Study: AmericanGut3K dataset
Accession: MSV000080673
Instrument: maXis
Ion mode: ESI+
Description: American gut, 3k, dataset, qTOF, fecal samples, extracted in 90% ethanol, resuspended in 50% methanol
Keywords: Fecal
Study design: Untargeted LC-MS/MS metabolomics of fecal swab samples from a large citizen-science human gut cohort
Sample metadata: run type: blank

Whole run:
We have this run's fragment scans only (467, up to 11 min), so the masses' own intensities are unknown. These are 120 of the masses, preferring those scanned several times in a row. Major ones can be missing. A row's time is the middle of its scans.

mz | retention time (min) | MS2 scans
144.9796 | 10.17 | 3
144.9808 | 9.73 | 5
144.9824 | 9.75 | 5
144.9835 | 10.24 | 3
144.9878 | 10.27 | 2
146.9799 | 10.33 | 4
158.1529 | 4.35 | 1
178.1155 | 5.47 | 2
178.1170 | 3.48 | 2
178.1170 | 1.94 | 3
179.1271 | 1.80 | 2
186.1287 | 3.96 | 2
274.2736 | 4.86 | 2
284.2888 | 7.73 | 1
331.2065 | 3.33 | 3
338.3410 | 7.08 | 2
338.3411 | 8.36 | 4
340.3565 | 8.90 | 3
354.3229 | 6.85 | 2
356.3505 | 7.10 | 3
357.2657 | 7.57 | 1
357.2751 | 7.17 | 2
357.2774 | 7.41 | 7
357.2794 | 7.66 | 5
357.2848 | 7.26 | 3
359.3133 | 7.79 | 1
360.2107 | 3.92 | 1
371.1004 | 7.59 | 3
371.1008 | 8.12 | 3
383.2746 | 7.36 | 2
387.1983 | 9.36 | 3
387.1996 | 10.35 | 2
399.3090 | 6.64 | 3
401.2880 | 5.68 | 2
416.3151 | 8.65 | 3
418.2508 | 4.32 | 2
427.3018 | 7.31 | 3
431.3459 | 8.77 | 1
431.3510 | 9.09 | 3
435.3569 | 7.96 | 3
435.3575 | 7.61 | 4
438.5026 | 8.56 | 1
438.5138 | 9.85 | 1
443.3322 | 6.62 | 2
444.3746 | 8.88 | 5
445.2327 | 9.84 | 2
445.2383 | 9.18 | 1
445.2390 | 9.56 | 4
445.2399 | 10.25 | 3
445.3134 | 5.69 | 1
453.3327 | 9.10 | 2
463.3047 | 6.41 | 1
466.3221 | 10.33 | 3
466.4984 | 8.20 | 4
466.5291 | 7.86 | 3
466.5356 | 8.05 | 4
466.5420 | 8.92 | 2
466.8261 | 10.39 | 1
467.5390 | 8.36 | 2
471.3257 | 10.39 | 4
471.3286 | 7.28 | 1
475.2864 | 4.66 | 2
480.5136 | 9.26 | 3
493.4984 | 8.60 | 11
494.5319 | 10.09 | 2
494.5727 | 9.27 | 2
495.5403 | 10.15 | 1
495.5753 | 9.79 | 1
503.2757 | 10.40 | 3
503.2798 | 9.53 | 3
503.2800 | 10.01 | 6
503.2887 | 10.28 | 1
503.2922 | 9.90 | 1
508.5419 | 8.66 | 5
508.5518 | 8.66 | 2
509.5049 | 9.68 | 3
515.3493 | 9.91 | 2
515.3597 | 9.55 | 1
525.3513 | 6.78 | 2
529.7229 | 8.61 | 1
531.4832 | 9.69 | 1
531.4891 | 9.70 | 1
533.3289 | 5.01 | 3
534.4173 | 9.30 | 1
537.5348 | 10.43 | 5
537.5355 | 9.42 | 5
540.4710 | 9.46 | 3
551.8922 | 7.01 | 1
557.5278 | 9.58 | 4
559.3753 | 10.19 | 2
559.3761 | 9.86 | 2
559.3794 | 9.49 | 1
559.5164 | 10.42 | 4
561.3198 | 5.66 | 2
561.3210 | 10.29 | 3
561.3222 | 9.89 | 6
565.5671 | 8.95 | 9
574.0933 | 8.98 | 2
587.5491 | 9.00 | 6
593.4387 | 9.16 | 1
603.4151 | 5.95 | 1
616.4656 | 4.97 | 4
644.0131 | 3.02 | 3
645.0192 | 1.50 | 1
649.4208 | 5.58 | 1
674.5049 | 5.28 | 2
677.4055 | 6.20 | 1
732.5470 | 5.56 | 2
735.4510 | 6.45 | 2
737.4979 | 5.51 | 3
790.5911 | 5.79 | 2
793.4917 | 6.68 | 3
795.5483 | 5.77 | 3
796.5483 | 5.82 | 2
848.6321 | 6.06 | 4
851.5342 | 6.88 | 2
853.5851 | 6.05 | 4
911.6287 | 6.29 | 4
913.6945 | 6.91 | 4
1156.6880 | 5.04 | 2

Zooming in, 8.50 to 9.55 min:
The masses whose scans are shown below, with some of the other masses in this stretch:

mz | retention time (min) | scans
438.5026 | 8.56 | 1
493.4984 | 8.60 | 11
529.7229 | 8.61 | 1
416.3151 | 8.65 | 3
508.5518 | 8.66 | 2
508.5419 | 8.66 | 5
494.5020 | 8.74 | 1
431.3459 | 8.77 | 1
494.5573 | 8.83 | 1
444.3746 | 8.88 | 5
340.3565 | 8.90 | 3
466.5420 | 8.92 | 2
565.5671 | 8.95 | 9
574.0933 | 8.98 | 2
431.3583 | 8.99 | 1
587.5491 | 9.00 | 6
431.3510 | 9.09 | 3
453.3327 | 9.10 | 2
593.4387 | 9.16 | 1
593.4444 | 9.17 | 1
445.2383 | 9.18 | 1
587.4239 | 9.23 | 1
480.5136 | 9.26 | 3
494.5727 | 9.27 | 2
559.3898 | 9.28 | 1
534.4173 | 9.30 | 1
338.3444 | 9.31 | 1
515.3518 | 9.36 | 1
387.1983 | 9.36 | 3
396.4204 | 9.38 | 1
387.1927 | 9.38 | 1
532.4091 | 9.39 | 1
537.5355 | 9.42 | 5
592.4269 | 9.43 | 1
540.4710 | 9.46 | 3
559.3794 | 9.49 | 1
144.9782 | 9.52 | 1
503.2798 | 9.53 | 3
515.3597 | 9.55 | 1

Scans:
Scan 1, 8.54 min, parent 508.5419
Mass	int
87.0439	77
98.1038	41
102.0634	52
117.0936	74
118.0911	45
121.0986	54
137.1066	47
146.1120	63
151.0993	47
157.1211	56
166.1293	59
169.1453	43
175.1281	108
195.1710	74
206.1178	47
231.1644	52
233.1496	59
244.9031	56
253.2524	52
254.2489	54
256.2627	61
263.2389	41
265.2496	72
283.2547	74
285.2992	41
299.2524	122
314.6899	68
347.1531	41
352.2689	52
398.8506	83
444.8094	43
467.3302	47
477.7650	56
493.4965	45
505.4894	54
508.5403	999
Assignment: Best ion formula, uncertain: C34H70NO+. A better scan would help confirm this.

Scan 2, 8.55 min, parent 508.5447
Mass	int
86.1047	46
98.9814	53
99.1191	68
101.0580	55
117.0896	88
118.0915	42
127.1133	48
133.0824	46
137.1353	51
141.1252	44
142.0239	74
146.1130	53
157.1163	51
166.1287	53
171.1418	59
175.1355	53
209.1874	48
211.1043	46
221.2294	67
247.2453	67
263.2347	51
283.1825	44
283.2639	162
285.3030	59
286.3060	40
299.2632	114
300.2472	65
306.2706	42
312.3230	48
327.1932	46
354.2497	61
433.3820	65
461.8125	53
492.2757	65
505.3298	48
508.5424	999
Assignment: Best ion formula, uncertain: C34H70NO+. A better scan would help confirm this.

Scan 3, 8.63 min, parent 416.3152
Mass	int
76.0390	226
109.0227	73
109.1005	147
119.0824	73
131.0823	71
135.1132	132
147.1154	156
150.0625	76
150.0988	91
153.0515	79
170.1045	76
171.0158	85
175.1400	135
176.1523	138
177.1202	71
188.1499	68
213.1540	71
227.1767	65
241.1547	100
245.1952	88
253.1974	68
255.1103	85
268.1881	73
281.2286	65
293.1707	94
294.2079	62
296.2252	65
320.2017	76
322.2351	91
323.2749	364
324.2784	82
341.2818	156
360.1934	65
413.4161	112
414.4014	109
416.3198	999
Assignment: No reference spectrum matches. Formula: undetermined. Mass differences fit C2H5NO2 to 341.2818. Small ions: 109.1005 C8H13+, 76.0390 C2H6NO2+.

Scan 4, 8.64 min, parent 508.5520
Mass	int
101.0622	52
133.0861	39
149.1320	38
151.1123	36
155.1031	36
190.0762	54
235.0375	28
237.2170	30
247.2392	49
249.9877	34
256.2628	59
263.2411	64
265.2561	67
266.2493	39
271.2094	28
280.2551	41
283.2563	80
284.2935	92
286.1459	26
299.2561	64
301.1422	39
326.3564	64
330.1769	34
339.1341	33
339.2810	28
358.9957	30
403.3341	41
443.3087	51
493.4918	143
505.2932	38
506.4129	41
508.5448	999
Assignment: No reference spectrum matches. Formula: undetermined. Small ions: 151.1123 C10H15O+, 149.1320 C11H17+, 133.0861 C6H13O3+. Possible markers: 133.0861 (polyethylene glycol unit).

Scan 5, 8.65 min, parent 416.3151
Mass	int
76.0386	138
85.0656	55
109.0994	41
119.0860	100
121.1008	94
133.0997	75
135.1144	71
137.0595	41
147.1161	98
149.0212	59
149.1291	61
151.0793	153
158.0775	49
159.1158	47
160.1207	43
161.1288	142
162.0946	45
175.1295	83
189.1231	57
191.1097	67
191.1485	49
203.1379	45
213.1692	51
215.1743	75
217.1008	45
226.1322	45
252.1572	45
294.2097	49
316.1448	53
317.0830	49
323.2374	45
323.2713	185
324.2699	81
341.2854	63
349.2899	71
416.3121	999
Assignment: Tentatively Glycolithocholic acid, CC(CCC(=O)NCC(=O)O)C1CCC2C3CCC4CC(O)CCC4(C)C3CCC12C or a related isomer (C26H43NO4, [M+H-H2O]+).

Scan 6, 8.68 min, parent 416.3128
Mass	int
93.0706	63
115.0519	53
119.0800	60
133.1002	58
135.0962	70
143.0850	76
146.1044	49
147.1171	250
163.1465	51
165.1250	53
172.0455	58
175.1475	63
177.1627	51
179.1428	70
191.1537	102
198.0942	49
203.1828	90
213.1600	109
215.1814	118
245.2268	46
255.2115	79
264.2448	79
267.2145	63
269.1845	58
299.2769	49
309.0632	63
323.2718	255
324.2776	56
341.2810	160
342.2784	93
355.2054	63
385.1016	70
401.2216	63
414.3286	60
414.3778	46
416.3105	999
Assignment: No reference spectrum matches. Formula: undetermined. Mass differences fit C2H5NO2 to 341.2810. Small ions: 147.1171 C11H15+, 143.0850 C11H11+, 133.1002 C10H13+, 93.0706 C7H9+.

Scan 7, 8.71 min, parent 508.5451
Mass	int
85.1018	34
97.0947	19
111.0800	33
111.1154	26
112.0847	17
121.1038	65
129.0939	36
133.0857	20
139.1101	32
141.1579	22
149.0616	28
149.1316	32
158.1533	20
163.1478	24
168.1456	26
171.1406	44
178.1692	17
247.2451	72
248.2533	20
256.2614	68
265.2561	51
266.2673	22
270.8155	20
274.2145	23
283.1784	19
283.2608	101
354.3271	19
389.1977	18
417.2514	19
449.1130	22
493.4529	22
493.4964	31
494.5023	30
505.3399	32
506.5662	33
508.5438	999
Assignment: Best ion formula, uncertain: C34H70NO+. A better scan would help confirm this.

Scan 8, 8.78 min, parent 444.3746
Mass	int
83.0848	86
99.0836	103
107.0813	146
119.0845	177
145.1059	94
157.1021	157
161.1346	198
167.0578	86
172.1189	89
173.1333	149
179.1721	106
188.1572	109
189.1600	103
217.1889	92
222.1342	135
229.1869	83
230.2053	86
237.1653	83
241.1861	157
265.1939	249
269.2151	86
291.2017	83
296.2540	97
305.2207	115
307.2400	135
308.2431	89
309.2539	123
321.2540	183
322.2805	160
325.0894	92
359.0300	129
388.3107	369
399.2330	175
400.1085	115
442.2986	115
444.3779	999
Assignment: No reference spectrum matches. Formula: undetermined. Mass differences fit C4H8 to 388.3107. Small ions: 119.0845 C9H11+, 107.0813 C3H11N2O2+, 83.0848 C6H11+.

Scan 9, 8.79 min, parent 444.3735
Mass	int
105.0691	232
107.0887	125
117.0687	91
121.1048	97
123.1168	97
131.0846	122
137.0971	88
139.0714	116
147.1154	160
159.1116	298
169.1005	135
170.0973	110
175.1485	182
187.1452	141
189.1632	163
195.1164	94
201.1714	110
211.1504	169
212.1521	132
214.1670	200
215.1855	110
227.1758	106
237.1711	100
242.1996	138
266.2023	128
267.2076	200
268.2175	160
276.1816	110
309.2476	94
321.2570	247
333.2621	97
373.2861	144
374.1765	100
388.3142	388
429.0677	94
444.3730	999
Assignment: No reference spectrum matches. Formula: undetermined. Small ions: 169.1005 C13H13+, 131.0846 C10H11+, 123.1168 C9H15+, 105.0691 C8H9+.

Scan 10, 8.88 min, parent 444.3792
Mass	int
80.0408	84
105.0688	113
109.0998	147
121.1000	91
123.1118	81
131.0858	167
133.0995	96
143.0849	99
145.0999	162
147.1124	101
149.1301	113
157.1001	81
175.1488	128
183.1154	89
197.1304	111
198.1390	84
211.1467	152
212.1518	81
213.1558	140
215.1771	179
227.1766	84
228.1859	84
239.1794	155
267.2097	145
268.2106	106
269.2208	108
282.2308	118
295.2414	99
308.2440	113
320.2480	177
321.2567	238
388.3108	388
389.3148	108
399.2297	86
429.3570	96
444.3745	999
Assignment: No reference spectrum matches. Formula: undetermined. Small ions: 157.1001 C12H13+, 147.1124 C6H15N2O2+, 143.0849 C11H11+, 131.0858 C10H11+.

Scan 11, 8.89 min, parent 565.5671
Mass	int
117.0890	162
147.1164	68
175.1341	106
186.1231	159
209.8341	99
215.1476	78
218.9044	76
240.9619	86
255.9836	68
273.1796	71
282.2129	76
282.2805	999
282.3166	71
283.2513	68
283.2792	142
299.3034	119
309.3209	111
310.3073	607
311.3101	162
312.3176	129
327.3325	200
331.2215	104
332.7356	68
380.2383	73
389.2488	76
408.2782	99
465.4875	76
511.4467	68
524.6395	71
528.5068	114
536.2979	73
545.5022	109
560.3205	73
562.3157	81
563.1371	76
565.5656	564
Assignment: Best ion formula, uncertain: C36H73N2O2+. Much of the strong signal is not assigned to this ion.

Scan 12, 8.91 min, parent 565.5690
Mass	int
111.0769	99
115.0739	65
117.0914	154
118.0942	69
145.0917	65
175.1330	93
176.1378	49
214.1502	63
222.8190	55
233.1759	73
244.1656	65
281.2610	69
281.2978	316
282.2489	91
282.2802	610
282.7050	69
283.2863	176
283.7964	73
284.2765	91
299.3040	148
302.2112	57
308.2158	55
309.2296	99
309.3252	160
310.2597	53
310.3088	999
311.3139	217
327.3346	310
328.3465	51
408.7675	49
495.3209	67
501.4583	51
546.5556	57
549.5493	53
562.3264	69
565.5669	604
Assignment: Tentatively N-[2-(hexadecanoylamino)ethyl]octadecanamide, CCCCCCCCCCCCCCCCCC(=O)NCCNC(=O)CCCCCCCCCCCCCCC or a related isomer (C36H72N2O2, [M+H]+). Estimated probability 0.69.
Peak assignments: 117.0914 C6H13O2+ | 282.2802 C18H36NO+ | 299.3040 C18H39N2O+ | 309.3252 C20H41N2+ | 310.3088 C20H40NO+ | 327.3346 C20H43N2O+ | 565.5669 C36H73N2O2+ (precursor)

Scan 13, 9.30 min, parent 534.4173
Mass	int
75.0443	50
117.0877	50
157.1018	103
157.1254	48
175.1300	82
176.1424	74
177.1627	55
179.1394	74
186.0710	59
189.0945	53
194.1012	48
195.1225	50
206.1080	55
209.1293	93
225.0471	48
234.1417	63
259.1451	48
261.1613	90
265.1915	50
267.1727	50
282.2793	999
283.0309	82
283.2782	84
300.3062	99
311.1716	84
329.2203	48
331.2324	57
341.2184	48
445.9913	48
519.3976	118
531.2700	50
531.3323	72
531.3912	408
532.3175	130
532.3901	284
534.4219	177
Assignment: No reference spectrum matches. Formula: undetermined. Small ions: 157.1018 C12H13+, 75.0443 C3H7O2+.

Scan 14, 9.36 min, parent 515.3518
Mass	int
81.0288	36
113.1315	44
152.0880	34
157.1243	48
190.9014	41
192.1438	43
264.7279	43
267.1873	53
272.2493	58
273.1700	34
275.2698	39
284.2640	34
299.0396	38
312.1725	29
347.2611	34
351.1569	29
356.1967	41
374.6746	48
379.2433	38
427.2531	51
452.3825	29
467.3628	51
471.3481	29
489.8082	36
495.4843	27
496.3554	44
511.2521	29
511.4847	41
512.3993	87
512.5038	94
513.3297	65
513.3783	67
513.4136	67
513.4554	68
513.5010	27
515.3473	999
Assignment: Best ion formula, uncertain: C28H52O6P+. A better scan would help confirm this.

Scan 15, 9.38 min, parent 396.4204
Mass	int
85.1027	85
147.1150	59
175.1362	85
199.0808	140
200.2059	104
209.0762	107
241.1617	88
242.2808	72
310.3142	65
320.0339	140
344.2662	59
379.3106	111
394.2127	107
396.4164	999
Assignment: Best ion formula, uncertain: C26H54NO+. A better scan would help confirm this.

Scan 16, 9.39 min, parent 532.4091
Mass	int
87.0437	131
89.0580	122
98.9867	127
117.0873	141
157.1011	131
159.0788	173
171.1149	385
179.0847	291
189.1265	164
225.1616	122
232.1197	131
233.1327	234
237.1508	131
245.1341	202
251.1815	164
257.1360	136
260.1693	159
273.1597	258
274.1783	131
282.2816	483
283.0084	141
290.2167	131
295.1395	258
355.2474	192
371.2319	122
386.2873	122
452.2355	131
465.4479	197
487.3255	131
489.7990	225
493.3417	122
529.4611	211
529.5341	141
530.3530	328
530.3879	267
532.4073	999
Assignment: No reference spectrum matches. Formula: undetermined. Small ions: 157.1011 C12H13+, 87.0437 C4H7O2+.

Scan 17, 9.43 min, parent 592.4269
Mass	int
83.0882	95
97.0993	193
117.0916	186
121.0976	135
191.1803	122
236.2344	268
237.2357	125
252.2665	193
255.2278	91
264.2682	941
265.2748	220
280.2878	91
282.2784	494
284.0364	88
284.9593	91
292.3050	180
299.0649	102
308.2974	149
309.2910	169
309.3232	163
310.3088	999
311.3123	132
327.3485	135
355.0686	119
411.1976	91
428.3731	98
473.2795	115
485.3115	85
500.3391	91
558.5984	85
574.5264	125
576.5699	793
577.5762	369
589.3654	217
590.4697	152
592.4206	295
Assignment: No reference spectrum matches. Formula: undetermined. Small ions: 117.0916 C6H13O2+.

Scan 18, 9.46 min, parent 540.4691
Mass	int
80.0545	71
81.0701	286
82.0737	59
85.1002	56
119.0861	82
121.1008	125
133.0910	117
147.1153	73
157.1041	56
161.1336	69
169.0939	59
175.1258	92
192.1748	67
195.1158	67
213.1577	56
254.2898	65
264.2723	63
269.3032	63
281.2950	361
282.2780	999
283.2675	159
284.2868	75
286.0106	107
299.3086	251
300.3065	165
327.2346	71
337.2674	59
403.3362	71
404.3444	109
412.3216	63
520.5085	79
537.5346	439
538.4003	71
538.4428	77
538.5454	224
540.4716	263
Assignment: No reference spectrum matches. Formula: undetermined. Small ions: 121.1008 C9H13+, 119.0861 C9H11+, 85.1002 C6H13+, 81.0701 C6H9+.

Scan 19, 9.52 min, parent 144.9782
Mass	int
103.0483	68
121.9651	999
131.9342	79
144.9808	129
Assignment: Reads as inorganic or metal-containing ion. A better scan would help confirm this. Estimated probability 0.53.

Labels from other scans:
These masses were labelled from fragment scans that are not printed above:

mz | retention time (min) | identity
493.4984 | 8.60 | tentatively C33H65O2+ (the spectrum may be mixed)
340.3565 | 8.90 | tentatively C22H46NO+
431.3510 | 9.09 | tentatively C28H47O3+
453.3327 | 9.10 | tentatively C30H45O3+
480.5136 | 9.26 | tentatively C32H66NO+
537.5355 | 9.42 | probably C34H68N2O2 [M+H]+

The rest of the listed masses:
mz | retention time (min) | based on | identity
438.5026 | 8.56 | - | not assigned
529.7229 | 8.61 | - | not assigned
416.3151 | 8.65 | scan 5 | tentatively Glycolithocholic acid or an isomer, C26H43NO4 [M+H-H2O]+
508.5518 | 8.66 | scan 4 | not assigned
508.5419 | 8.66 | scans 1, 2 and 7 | tentatively C34H70NO+
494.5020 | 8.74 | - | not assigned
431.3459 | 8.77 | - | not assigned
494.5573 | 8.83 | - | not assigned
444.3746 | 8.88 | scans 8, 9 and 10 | not assigned
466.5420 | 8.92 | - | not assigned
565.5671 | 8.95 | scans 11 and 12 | tentatively N-[2-(hexadecanoylamino)ethyl]octadecanamide or an isomer, C36H72N2O2 [M+H]+, usually a lab contaminant
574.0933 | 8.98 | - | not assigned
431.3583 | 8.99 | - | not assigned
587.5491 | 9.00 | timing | probably [M+Na]+ of the molecule that gives 565.5671 (tentatively N-[2-(hexadecanoylamino)ethyl]octadecanamide or an isomer), usually a lab contaminant
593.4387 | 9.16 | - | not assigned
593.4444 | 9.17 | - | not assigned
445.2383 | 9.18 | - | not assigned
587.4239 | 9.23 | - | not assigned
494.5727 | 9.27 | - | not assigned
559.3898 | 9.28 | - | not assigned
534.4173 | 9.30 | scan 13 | not assigned
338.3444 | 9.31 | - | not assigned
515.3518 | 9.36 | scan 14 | tentatively C28H52O6P+
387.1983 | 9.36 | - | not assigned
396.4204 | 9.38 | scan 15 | tentatively C26H54NO+
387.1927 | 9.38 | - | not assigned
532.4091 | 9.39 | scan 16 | not assigned
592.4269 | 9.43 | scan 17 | not assigned
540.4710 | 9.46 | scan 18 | not assigned
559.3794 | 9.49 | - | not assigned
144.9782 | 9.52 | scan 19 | probably an inorganic or metal-containing ion
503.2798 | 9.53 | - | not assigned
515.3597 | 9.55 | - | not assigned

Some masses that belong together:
- At 8.95 min, 2 masses probably come from one molecule, tentatively N-[2-(hexadecanoylamino)ethyl]octadecanamide or an isomer (C36H72N2O2), usually a lab contaminant: 565.5671 [M+H]+ and 587.5491 [M+Na]+.